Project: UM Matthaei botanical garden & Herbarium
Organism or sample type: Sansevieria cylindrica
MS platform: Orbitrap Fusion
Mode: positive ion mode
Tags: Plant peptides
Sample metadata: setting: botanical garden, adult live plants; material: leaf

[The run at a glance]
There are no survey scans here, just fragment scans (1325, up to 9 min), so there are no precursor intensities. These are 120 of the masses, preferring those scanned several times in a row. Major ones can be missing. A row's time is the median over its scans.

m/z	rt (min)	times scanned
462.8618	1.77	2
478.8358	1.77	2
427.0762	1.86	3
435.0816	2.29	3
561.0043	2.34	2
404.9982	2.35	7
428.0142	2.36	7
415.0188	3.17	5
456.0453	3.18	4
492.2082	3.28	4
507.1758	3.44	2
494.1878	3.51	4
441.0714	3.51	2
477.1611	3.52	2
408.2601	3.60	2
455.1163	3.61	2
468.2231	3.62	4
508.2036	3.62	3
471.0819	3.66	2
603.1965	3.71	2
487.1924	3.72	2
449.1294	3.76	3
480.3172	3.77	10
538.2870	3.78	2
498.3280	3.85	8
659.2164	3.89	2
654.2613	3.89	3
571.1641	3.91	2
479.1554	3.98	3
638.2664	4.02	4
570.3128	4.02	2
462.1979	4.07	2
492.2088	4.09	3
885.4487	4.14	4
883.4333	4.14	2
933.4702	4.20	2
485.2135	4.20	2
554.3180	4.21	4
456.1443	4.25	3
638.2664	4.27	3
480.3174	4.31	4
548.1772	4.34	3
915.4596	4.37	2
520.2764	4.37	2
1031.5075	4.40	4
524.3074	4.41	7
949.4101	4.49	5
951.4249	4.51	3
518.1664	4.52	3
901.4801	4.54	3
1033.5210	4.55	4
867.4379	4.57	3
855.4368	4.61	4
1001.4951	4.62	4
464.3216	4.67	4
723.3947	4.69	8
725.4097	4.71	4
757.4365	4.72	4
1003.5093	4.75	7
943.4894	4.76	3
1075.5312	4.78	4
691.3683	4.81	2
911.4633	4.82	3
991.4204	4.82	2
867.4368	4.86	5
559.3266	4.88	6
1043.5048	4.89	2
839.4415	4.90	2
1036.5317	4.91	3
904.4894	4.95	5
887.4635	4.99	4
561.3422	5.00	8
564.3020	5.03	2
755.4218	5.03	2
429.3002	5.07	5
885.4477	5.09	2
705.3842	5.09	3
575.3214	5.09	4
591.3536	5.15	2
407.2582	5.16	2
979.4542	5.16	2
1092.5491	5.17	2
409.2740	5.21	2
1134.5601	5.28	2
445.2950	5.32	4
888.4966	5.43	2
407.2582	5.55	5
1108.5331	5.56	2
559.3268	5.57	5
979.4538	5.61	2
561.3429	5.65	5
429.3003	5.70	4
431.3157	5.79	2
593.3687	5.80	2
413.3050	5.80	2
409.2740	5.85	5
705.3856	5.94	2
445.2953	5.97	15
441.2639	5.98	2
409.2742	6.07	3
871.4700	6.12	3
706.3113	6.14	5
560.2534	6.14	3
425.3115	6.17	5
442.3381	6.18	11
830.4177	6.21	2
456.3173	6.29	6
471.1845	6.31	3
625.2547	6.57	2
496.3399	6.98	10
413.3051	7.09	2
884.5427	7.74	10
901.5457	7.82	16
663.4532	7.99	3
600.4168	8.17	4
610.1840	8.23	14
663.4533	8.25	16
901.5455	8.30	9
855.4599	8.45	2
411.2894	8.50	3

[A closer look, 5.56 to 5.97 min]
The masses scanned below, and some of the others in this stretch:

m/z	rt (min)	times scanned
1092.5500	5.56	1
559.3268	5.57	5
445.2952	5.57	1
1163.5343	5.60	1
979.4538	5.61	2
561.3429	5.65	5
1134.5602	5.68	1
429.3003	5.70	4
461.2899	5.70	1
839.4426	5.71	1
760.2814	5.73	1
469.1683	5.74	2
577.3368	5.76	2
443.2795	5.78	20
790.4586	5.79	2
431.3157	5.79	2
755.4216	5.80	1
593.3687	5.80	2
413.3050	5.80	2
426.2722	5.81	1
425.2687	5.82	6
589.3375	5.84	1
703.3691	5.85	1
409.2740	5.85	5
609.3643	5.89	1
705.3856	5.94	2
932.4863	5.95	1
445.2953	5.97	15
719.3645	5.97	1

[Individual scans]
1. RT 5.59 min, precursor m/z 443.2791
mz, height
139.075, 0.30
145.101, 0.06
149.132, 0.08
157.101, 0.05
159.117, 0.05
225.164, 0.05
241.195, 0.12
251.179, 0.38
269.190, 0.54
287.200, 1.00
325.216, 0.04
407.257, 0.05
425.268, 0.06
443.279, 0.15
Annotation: The ion is C27H39O5+. Confidence 1.00.
Fragment ions:
  139.075 C8H11O2+
  145.101 C11H13+
  149.132 C11H17+
  157.101 C12H13+
  159.117 C12H15+
  225.164 C17H21+
  241.195 C18H25+
  251.179 C19H23+
  269.190 C19H25O+
  287.200 C19H27O2+
  325.216 C22H29O2+
  407.257 C27H35O3+
  425.268 C27H37O4+
  443.279 C27H39O5+ precursor

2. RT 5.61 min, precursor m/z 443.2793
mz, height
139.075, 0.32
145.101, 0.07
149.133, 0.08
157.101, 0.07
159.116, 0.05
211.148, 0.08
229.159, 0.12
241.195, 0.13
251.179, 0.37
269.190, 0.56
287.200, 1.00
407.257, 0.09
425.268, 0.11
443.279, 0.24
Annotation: The ion is C27H39O5+. Confidence 1.00.
Fragment ions:
  139.075 C8H11O2+
  145.101 C11H13+
  149.133 C11H17+
  157.101 C12H13+
  159.116 C12H15+
  211.148 C16H19+
  229.159 C16H21O+
  241.195 C18H25+
  251.179 C19H23+
  269.190 C19H25O+
  287.200 C19H27O2+
  407.257 C27H35O3+
  425.268 C27H37O4+
  443.279 C27H39O5+ precursor

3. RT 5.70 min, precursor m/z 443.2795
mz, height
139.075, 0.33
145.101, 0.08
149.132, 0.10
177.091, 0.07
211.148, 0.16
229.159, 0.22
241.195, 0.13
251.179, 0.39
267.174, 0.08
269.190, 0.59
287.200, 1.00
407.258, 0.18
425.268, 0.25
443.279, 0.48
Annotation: The ion is C27H39O5+. Confidence 1.00.
Fragment ions:
  139.075 C8H11O2+
  145.101 C11H13+
  149.132 C11H17+
  177.091 C11H13O2+
  211.148 C16H19+
  229.159 C16H21O+
  241.195 C18H25+
  251.179 C19H23+
  267.174 C19H23O+
  269.190 C19H25O+
  287.200 C19H27O2+
  407.258 C27H35O3+
  425.268 C27H37O4+
  443.279 C27H39O5+ precursor

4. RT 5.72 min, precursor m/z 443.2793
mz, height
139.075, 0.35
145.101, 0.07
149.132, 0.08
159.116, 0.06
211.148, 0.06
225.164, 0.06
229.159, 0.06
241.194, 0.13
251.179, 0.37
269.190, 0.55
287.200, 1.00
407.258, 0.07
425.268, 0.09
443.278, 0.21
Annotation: The ion is C27H39O5+. Confidence 1.00.
Fragment ions:
  139.075 C8H11O2+
  145.101 C11H13+
  149.132 C11H17+
  159.116 C12H15+
  211.148 C16H19+
  225.164 C17H21+
  229.159 C16H21O+
  241.194 C18H25+
  251.179 C19H23+
  269.190 C19H25O+
  287.200 C19H27O2+
  407.258 C27H35O3+
  425.268 C27H37O4+
  443.278 C27H39O5+ precursor

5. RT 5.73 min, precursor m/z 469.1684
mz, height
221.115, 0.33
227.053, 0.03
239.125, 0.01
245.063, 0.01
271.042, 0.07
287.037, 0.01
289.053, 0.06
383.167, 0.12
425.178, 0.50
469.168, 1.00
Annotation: Likely formula C20H30O11 ([M+Na]+, ion C20H30NaO11+). Confidence 0.90.
Fragment ions:
  221.115 C11H18NaO3+
  227.053 C8H12NaO6+
  271.042 C9H12NaO8+
  289.053 C9H14NaO9+
  383.167 C17H28NaO8+
  425.178 C19H30NaO9+
  469.168 C20H30NaO11+ precursor

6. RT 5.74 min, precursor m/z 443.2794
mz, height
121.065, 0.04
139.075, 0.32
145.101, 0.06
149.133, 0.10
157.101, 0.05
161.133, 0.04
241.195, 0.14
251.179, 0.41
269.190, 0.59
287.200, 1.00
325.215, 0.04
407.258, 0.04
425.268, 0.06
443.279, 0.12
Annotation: The ion is C27H39O5+. Confidence 1.00.
Fragment ions:
  121.065 C8H9O+
  139.075 C8H11O2+
  145.101 C11H13+
  149.133 C11H17+
  157.101 C12H13+
  241.195 C18H25+
  251.179 C19H23+
  269.190 C19H25O+
  287.200 C19H27O2+
  407.258 C27H35O3+
  425.268 C27H37O4+
  443.279 C27H39O5+ precursor

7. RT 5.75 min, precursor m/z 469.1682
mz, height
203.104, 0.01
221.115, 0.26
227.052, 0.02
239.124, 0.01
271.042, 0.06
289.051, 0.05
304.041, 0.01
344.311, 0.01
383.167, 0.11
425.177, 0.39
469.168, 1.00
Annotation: Likely formula C20H30O11 ([M+Na]+, ion C20H30NaO11+). Confidence 0.90.
Fragment ions:
  221.115 C11H18NaO3+
  227.052 C8H12NaO6+
  271.042 C9H12NaO8+
  383.167 C17H28NaO8+
  425.177 C19H30NaO9+
  469.168 C20H30NaO11+ precursor

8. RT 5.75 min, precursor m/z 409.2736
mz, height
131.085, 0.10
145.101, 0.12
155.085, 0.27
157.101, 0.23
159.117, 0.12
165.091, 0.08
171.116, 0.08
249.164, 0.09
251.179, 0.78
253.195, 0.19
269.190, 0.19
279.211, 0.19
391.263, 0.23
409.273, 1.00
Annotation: The ion is C27H37O3+. Confidence 1.00. Likely class: Steroids and steroid derivatives.
Fragment ions:
  131.085 C10H11+
  145.101 C11H13+
  155.085 C12H11+
  157.101 C12H13+
  159.117 C12H15+
  165.091 C10H13O2+
  171.116 C13H15+
  249.164 C19H21+
  251.179 C19H23+
  253.195 C19H25+
  269.190 C19H25O+
  279.211 C21H27+
  391.263 C27H35O2+
  409.273 C27H37O3+ precursor

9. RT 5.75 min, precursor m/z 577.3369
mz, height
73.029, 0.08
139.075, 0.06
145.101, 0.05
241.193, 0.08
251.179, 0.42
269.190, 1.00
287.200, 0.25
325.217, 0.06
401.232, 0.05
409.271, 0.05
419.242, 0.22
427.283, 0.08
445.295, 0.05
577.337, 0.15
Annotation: The ion is C32H49O9+. Confidence 0.99. Likely class: Steroids and steroid derivatives.
Fragment ions:
  73.029 C3H5O2+
  139.075 C8H11O2+
  145.101 C11H13+
  251.179 C19H23+
  269.190 C19H25O+
  287.200 C19H27O2+
  325.217 C22H29O2+
  401.232 C24H33O5+
  419.242 C24H35O6+
  427.283 C27H39O4+
  445.295 C27H41O5+
  577.337 C32H49O9+ precursor

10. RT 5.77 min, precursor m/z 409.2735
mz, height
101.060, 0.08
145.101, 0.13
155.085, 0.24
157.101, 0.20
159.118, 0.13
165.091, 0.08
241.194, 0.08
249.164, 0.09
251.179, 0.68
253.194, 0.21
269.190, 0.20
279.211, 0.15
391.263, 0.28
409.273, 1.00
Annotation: The ion is C27H37O3+. Confidence 1.00. Likely class: Steroids and steroid derivatives.
Fragment ions:
  101.060 C5H9O2+
  145.101 C11H13+
  155.085 C12H11+
  157.101 C12H13+
  159.118 C12H15+
  165.091 C10H13O2+
  241.194 C18H25+
  249.164 C19H21+
  251.179 C19H23+
  253.194 C19H25+
  269.190 C19H25O+
  279.211 C21H27+
  391.263 C27H35O2+
  409.273 C27H37O3+ precursor

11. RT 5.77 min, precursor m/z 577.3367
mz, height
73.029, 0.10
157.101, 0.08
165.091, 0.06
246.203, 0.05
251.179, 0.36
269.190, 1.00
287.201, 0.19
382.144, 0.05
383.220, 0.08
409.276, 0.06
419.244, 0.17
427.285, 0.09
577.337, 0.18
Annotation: The ion is C32H49O9+. Confidence 0.99. Likely class: Steroids and steroid derivatives.
Fragment ions:
  73.029 C3H5O2+
  157.101 C12H13+
  165.091 C10H13O2+
  251.179 C19H23+
  269.190 C19H25O+
  287.201 C19H27O2+
  383.220 C24H31O4+
  409.276 C27H37O3+
  419.244 C24H35O6+
  427.285 C27H39O4+
  577.337 C32H49O9+ precursor

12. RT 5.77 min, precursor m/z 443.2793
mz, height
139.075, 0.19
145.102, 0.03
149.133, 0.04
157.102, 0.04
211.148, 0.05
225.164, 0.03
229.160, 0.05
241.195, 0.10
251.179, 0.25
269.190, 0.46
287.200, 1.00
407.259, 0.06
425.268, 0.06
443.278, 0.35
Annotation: The ion is C27H39O5+. Confidence 1.00.
Fragment ions:
  139.075 C8H11O2+
  157.102 C12H13+
  211.148 C16H19+
  229.160 C16H21O+
  241.195 C18H25+
  251.179 C19H23+
  269.190 C19H25O+
  287.200 C19H27O2+
  407.259 C27H35O3+
  425.268 C27H37O4+
  443.278 C27H39O5+ precursor

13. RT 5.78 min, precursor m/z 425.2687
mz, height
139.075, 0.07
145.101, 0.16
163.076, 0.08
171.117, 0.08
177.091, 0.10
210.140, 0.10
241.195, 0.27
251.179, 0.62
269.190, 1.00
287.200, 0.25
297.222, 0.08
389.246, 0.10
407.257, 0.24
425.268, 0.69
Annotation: The ion is C27H37O4+. Confidence 0.99.
Fragment ions:
  139.075 C8H11O2+
  145.101 C11H13+
  163.076 C10H11O2+
  171.117 C13H15+
  177.091 C11H13O2+
  210.140 C16H18+•
  241.195 C18H25+
  251.179 C19H23+
  269.190 C19H25O+
  287.200 C19H27O2+
  297.222 C21H29O+
  389.246 C27H33O2+
  407.257 C27H35O3+
  425.268 C27H37O4+ precursor

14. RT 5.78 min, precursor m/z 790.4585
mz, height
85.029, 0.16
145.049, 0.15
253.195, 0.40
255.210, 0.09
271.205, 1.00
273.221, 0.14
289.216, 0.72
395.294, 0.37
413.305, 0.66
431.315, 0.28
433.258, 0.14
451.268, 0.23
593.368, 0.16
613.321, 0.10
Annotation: Likely formula C39H64O15 ([M+NH4]+, ion C39H68NO15+). Confidence 1.00. Likely class: Steroids and steroid derivatives.
Fragment ions:
  85.029 C4H5O2+
  145.049 C6H9O4+
  253.195 C19H25+
  255.210 C19H27+
  271.205 C19H27O+
  273.221 C19H29O+
  289.216 C19H29O2+
  395.294 C27H39O2+
  413.305 C27H41O3+
  431.315 C27H43O4+
  433.258 C25H37O6+
  451.268 C25H39O7+
  593.368 C33H53O9+
  613.321 C31H49O12+

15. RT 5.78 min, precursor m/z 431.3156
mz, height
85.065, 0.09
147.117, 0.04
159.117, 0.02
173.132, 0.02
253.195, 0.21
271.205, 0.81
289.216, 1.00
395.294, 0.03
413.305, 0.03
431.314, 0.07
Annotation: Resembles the [M+H]+ spectrum of Chlorogenin (CC1CCC2(OC1)OC1CC3C4CC(O)C5CC(O)CCC5(C)C4CCC3(C)C1C2C, m/z 433.3312); the precursor differs by -H2. So [M+H]+ of C27H42O4. Probably two fewer hydrogens (one more ring or double bond); the site is not known. The formula is firmer than the structure.
Fragment ions:
  159.117 C12H15+
  253.195 C19H25+
  271.205 C19H27O+
  289.216 C19H29O2+
  395.294 C27H39O2+
  413.305 C27H41O3+
  431.314 C27H43O4+ precursor

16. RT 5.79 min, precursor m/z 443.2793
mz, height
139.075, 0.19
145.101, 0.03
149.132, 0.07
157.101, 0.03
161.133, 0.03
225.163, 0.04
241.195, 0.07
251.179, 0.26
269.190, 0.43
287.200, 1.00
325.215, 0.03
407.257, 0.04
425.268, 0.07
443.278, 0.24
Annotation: The ion is C27H39O5+. Confidence 1.00.
Fragment ions:
  139.075 C8H11O2+
  149.132 C11H17+
  241.195 C18H25+
  251.179 C19H23+
  269.190 C19H25O+
  287.200 C19H27O2+
  407.257 C27H35O3+
  425.268 C27H37O4+
  443.278 C27H39O5+ precursor

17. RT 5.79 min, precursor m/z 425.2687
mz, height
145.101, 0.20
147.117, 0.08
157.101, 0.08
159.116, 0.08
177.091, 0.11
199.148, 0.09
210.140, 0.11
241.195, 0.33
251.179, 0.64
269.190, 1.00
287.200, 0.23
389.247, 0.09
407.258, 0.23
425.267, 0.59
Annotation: The ion is C27H37O4+. Confidence 0.99.
Fragment ions:
  145.101 C11H13+
  147.117 C11H15+
  157.101 C12H13+
  159.116 C12H15+
  177.091 C11H13O2+
  199.148 C15H19+
  210.140 C16H18+•
  241.195 C18H25+
  251.179 C19H23+
  269.190 C19H25O+
  287.200 C19H27O2+
  389.247 C27H33O2+
  407.258 C27H35O3+
  425.267 C27H37O4+ precursor

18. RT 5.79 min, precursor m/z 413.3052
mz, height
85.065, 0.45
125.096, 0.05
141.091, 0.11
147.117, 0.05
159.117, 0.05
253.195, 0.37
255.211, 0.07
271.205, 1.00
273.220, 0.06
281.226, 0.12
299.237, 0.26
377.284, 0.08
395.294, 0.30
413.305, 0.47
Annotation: Elutes with scan 15, and together they fit one molecule, C27H42O4, as [M+H]+ there and [M+H-H2O]+ here. The ion is then C27H41O3+.
Fragment ions:
  85.065 C5H9O+
  125.096 C8H13O+
  141.091 C8H13O2+
  147.117 C11H15+
  159.117 C12H15+
  253.195 C19H25+
  255.211 C19H27+
  271.205 C19H27O+
  273.220 C19H29O+
  281.226 C21H29+
  299.237 C21H31O+
  377.284 C27H37O+
  395.294 C27H39O2+
  413.305 C27H41O3+ precursor

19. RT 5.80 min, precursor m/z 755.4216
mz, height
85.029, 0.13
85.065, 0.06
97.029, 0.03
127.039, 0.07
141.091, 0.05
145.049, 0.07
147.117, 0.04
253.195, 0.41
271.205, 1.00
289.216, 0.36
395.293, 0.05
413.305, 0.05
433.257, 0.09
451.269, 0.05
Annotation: Appears at about the same time as scan 14, and the two masses fit one molecule, C39H64O15, as [M+NH4]+ there and [M+H-H2O]+ here. That would make the ion C39H63O14+.
Fragment ions:
  85.029 C4H5O2+
  85.065 C5H9O+
  127.039 C6H7O3+
  141.091 C8H13O2+
  145.049 C6H9O4+
  147.117 C11H15+
  253.195 C19H25+
  271.205 C19H27O+
  289.216 C19H29O2+
  395.293 C27H39O2+
  413.305 C27H41O3+
  433.257 C25H37O6+
  451.269 C25H39O7+

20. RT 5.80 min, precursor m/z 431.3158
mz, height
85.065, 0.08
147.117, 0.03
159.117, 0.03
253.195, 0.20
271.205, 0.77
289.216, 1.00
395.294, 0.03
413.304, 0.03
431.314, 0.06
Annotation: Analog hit: Chlorogenin | CC1CCC2(OC1)OC1CC3C4CC(O)C5CC(O)CCC5(C)C4CCC3(C)C1C2C | [M+H]+ | delta -2.0157 | -H2. That gives C27H42O4 ([M+H]+). Probably two fewer hydrogens (one more ring or double bond); the site is not known. Treat the relationship as a lead only.
Fragment ions:
  159.117 C12H15+
  253.195 C19H25+
  271.205 C19H27O+
  289.216 C19H29O2+
  395.294 C27H39O2+
  413.304 C27H41O3+
  431.314 C27H43O4+ precursor

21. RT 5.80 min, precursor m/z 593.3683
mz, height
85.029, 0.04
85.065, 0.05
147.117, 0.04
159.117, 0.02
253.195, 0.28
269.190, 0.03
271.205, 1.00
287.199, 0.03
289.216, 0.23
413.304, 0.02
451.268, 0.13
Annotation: Likely formula C33H52O9 ([M+H]+, ion C33H53O9+). Confidence 0.97. Likely class: Steroids and steroid derivatives.
Fragment ions:
  85.029 C4H5O2+
  85.065 C5H9O+
  253.195 C19H25+
  271.205 C19H27O+
  289.216 C19H29O2+
  451.268 C25H39O7+

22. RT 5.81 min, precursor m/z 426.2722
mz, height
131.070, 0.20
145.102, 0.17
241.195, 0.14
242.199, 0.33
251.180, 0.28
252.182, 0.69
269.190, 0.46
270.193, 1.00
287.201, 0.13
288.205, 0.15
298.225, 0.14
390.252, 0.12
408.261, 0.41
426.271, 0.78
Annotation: Neutral losses: H2O to 408.261, 2 H2O to 390.252. Fragments with one fitting formula: 145.102 C11H13+.

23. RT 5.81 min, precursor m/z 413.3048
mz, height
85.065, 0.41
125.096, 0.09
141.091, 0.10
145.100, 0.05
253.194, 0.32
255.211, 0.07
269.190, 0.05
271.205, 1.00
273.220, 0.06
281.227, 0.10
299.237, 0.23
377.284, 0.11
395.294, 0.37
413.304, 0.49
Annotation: Appears at about the same time as scan 15, and the two masses fit one molecule, C27H42O4, as [M+H]+ there and [M+H-H2O]+ here. The ion is then C27H41O3+.
Fragment ions:
  85.065 C5H9O+
  125.096 C8H13O+
  141.091 C8H13O2+
  145.100 C11H13+
  253.194 C19H25+
  255.211 C19H27+
  269.190 C19H25O+
  271.205 C19H27O+
  273.220 C19H29O+
  281.227 C21H29+
  299.237 C21H31O+
  377.284 C27H37O+
  395.294 C27H39O2+
  413.304 C27H41O3+ precursor

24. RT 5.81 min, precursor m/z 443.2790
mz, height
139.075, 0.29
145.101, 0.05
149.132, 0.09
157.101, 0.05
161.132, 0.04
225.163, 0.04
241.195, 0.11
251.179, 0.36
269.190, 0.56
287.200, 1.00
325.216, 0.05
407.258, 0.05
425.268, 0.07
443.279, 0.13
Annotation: The ion is C27H39O5+. Confidence 1.00.
Fragment ions:
  139.075 C8H11O2+
  145.101 C11H13+
  149.132 C11H17+
  157.101 C12H13+
  241.195 C18H25+
  251.179 C19H23+
  269.190 C19H25O+
  287.200 C19H27O2+
  325.216 C22H29O2+
  407.258 C27H35O3+
  425.268 C27H37O4+
  443.279 C27H39O5+ precursor

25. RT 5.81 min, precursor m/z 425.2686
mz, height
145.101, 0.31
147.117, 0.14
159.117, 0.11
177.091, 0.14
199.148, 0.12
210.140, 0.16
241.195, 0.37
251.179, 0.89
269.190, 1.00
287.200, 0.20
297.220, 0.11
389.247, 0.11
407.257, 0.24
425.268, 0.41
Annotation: The ion is C27H37O4+. Confidence 0.99.
Fragment ions:
  145.101 C11H13+
  147.117 C11H15+
  159.117 C12H15+
  177.091 C11H13O2+
  199.148 C15H19+
  210.140 C16H18+•
  241.195 C18H25+
  251.179 C19H23+
  269.190 C19H25O+
  287.200 C19H27O2+
  297.220 C21H29O+
  389.247 C27H33O2+
  407.257 C27H35O3+
  425.268 C27H37O4+ precursor

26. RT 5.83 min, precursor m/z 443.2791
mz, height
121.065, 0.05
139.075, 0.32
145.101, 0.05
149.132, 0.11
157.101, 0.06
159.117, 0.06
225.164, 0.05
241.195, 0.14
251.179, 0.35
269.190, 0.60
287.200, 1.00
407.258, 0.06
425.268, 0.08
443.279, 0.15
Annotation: The ion is C27H39O5+. Confidence 1.00.
Fragment ions:
  121.065 C8H9O+
  139.075 C8H11O2+
  145.101 C11H13+
  149.132 C11H17+
  157.101 C12H13+
  159.117 C12H15+
  225.164 C17H21+
  241.195 C18H25+
  251.179 C19H23+
  269.190 C19H25O+
  287.200 C19H27O2+
  407.258 C27H35O3+
  425.268 C27H37O4+
  443.279 C27H39O5+ precursor

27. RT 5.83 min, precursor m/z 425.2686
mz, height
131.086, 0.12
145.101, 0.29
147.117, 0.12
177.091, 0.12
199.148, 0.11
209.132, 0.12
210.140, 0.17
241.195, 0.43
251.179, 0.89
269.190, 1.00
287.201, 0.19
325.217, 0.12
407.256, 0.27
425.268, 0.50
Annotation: The ion is C27H37O4+. Confidence 0.99.
Fragment ions:
  131.086 C10H11+
  145.101 C11H13+
  147.117 C11H15+
  177.091 C11H13O2+
  199.148 C15H19+
  209.132 C16H17+
  210.140 C16H18+•
  241.195 C18H25+
  251.179 C19H23+
  269.190 C19H25O+
  287.201 C19H27O2+
  325.217 C22H29O2+
  425.268 C27H37O4+ precursor

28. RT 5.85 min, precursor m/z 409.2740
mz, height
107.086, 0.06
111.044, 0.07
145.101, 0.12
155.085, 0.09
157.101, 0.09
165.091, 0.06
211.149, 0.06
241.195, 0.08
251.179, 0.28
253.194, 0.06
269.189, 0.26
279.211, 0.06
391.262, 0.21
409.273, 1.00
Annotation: The ion is C27H37O3+. Confidence 1.00.
Fragment ions:
  107.086 C8H11+
  111.044 C6H7O2+
  145.101 C11H13+
  155.085 C12H11+
  157.101 C12H13+
  165.091 C10H13O2+
  211.149 C16H19+
  241.195 C18H25+
  251.179 C19H23+
  253.194 C19H25+
  269.189 C19H25O+
  279.211 C21H27+
  391.262 C27H35O2+
  409.273 C27H37O3+ precursor

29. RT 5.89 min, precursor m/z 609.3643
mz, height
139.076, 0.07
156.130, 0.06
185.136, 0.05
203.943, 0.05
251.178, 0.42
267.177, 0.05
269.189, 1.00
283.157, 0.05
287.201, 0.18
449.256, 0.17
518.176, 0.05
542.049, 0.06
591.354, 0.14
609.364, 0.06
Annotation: Likely formula C33H52O10 ([M+H]+, ion C33H53O10+). Confidence 0.96. Likely class: Steroids and steroid derivatives.
Candidates for C33H52O10 [M+H]+, with the chance of each:
  CC1C2C(CC3C4CC=C5CC(OC6OC(CO)C(O)C(O)C6O)CC(O)C5(C)C4CCC32C)OC12CCC(CO)CO2 (in silico), p=0.05
  CC1C2C(CC3C4CC=C5CC(OC6OC(CO)C(O)C(O)C6O)CC(O)C5(C)C4CCC32C)OC12CCC(C)(O)CO2 (in silico), p=0.04
  CC1COC2(OC3CC4C5CC=C6CC(OC7OC(CO)C(O)C(O)C7O)CC(O)C6(C)C5CCC4(C)C3C2C)C(O)C1 (in silico), p=0.03
  not listed, p=0.88
Fragment ions:
  139.076 C8H11O2+
  251.178 C19H23+
  269.189 C19H25O+
  287.201 C19H27O2+
  449.256 C25H37O7+
  591.354 C33H51O9+
  609.364 C33H53O10+ precursor

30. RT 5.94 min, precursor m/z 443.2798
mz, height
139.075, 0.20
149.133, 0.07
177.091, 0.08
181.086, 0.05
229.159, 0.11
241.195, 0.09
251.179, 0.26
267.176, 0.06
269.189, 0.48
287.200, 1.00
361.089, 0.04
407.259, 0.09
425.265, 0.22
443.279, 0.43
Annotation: Likely formula C27H38O5 ([M+H]+, ion C27H39O5+). Confidence 0.83.
Candidates for C27H38O5 [M+H]+, with the chance of each:
  C=C1COC2(OC3CC4C5CC=C6CC(O)CC(O)C6(C)C5CCC4(C)C3C2C)C(=O)C1 (in silico), p=0.11
  not listed, p=0.89
Fragment ions:
  139.075 C8H11O2+
  149.133 C11H17+
  177.091 C11H13O2+
  181.086 C10H13O3+
  229.159 C16H21O+
  241.195 C18H25+
  251.179 C19H23+
  267.176 C19H23O+
  269.189 C19H25O+
  287.200 C19H27O2+
  407.259 C27H35O3+
  443.279 C27H39O5+ precursor

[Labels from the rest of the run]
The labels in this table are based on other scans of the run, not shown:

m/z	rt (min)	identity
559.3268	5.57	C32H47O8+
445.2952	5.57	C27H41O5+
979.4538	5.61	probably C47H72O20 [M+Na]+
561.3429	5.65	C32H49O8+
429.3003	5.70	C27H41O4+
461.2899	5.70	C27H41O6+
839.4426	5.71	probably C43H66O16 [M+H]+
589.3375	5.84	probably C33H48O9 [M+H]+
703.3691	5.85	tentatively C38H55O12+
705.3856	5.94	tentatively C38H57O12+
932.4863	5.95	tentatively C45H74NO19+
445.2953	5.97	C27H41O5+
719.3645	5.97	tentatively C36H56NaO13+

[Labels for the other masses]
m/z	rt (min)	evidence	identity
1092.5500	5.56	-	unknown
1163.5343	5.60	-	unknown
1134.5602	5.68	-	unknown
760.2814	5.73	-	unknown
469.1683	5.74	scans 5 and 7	probably C20H30O11 [M+Na]+
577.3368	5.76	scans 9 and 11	C32H49O9+
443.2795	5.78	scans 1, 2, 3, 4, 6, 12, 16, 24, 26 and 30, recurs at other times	probably C27H38O5 [M+H]+ (perhaps background, or a peak's tail)
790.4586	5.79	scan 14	probably C39H64O15 [M+NH4]+
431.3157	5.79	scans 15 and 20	probably C27H42O4 [M+H]+
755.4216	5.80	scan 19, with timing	probably [M+H-H2O]+ of the molecule that gives 790.4586 (C39H64O15)
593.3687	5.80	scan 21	probably C33H52O9 [M+H]+
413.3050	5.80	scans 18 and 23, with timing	probably [M+H-H2O]+ of the molecule that gives 431.3157 (C27H42O4)
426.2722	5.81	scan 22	unknown
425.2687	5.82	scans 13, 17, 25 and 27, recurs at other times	C27H37O4+ (perhaps background, or a peak's tail)
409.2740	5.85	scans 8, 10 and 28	C27H37O3+
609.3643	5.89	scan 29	probably C33H52O10 [M+H]+

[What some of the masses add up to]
- At 5.79 min, 2 masses probably come from one molecule, C39H64O15: 790.4586 [M+NH4]+ and 755.4216 [M+H-H2O]+.
- At 5.79 min, 2 masses probably come from one molecule, C27H42O4: 431.3157 [M+H]+ and 413.3050 [M+H-H2O]+.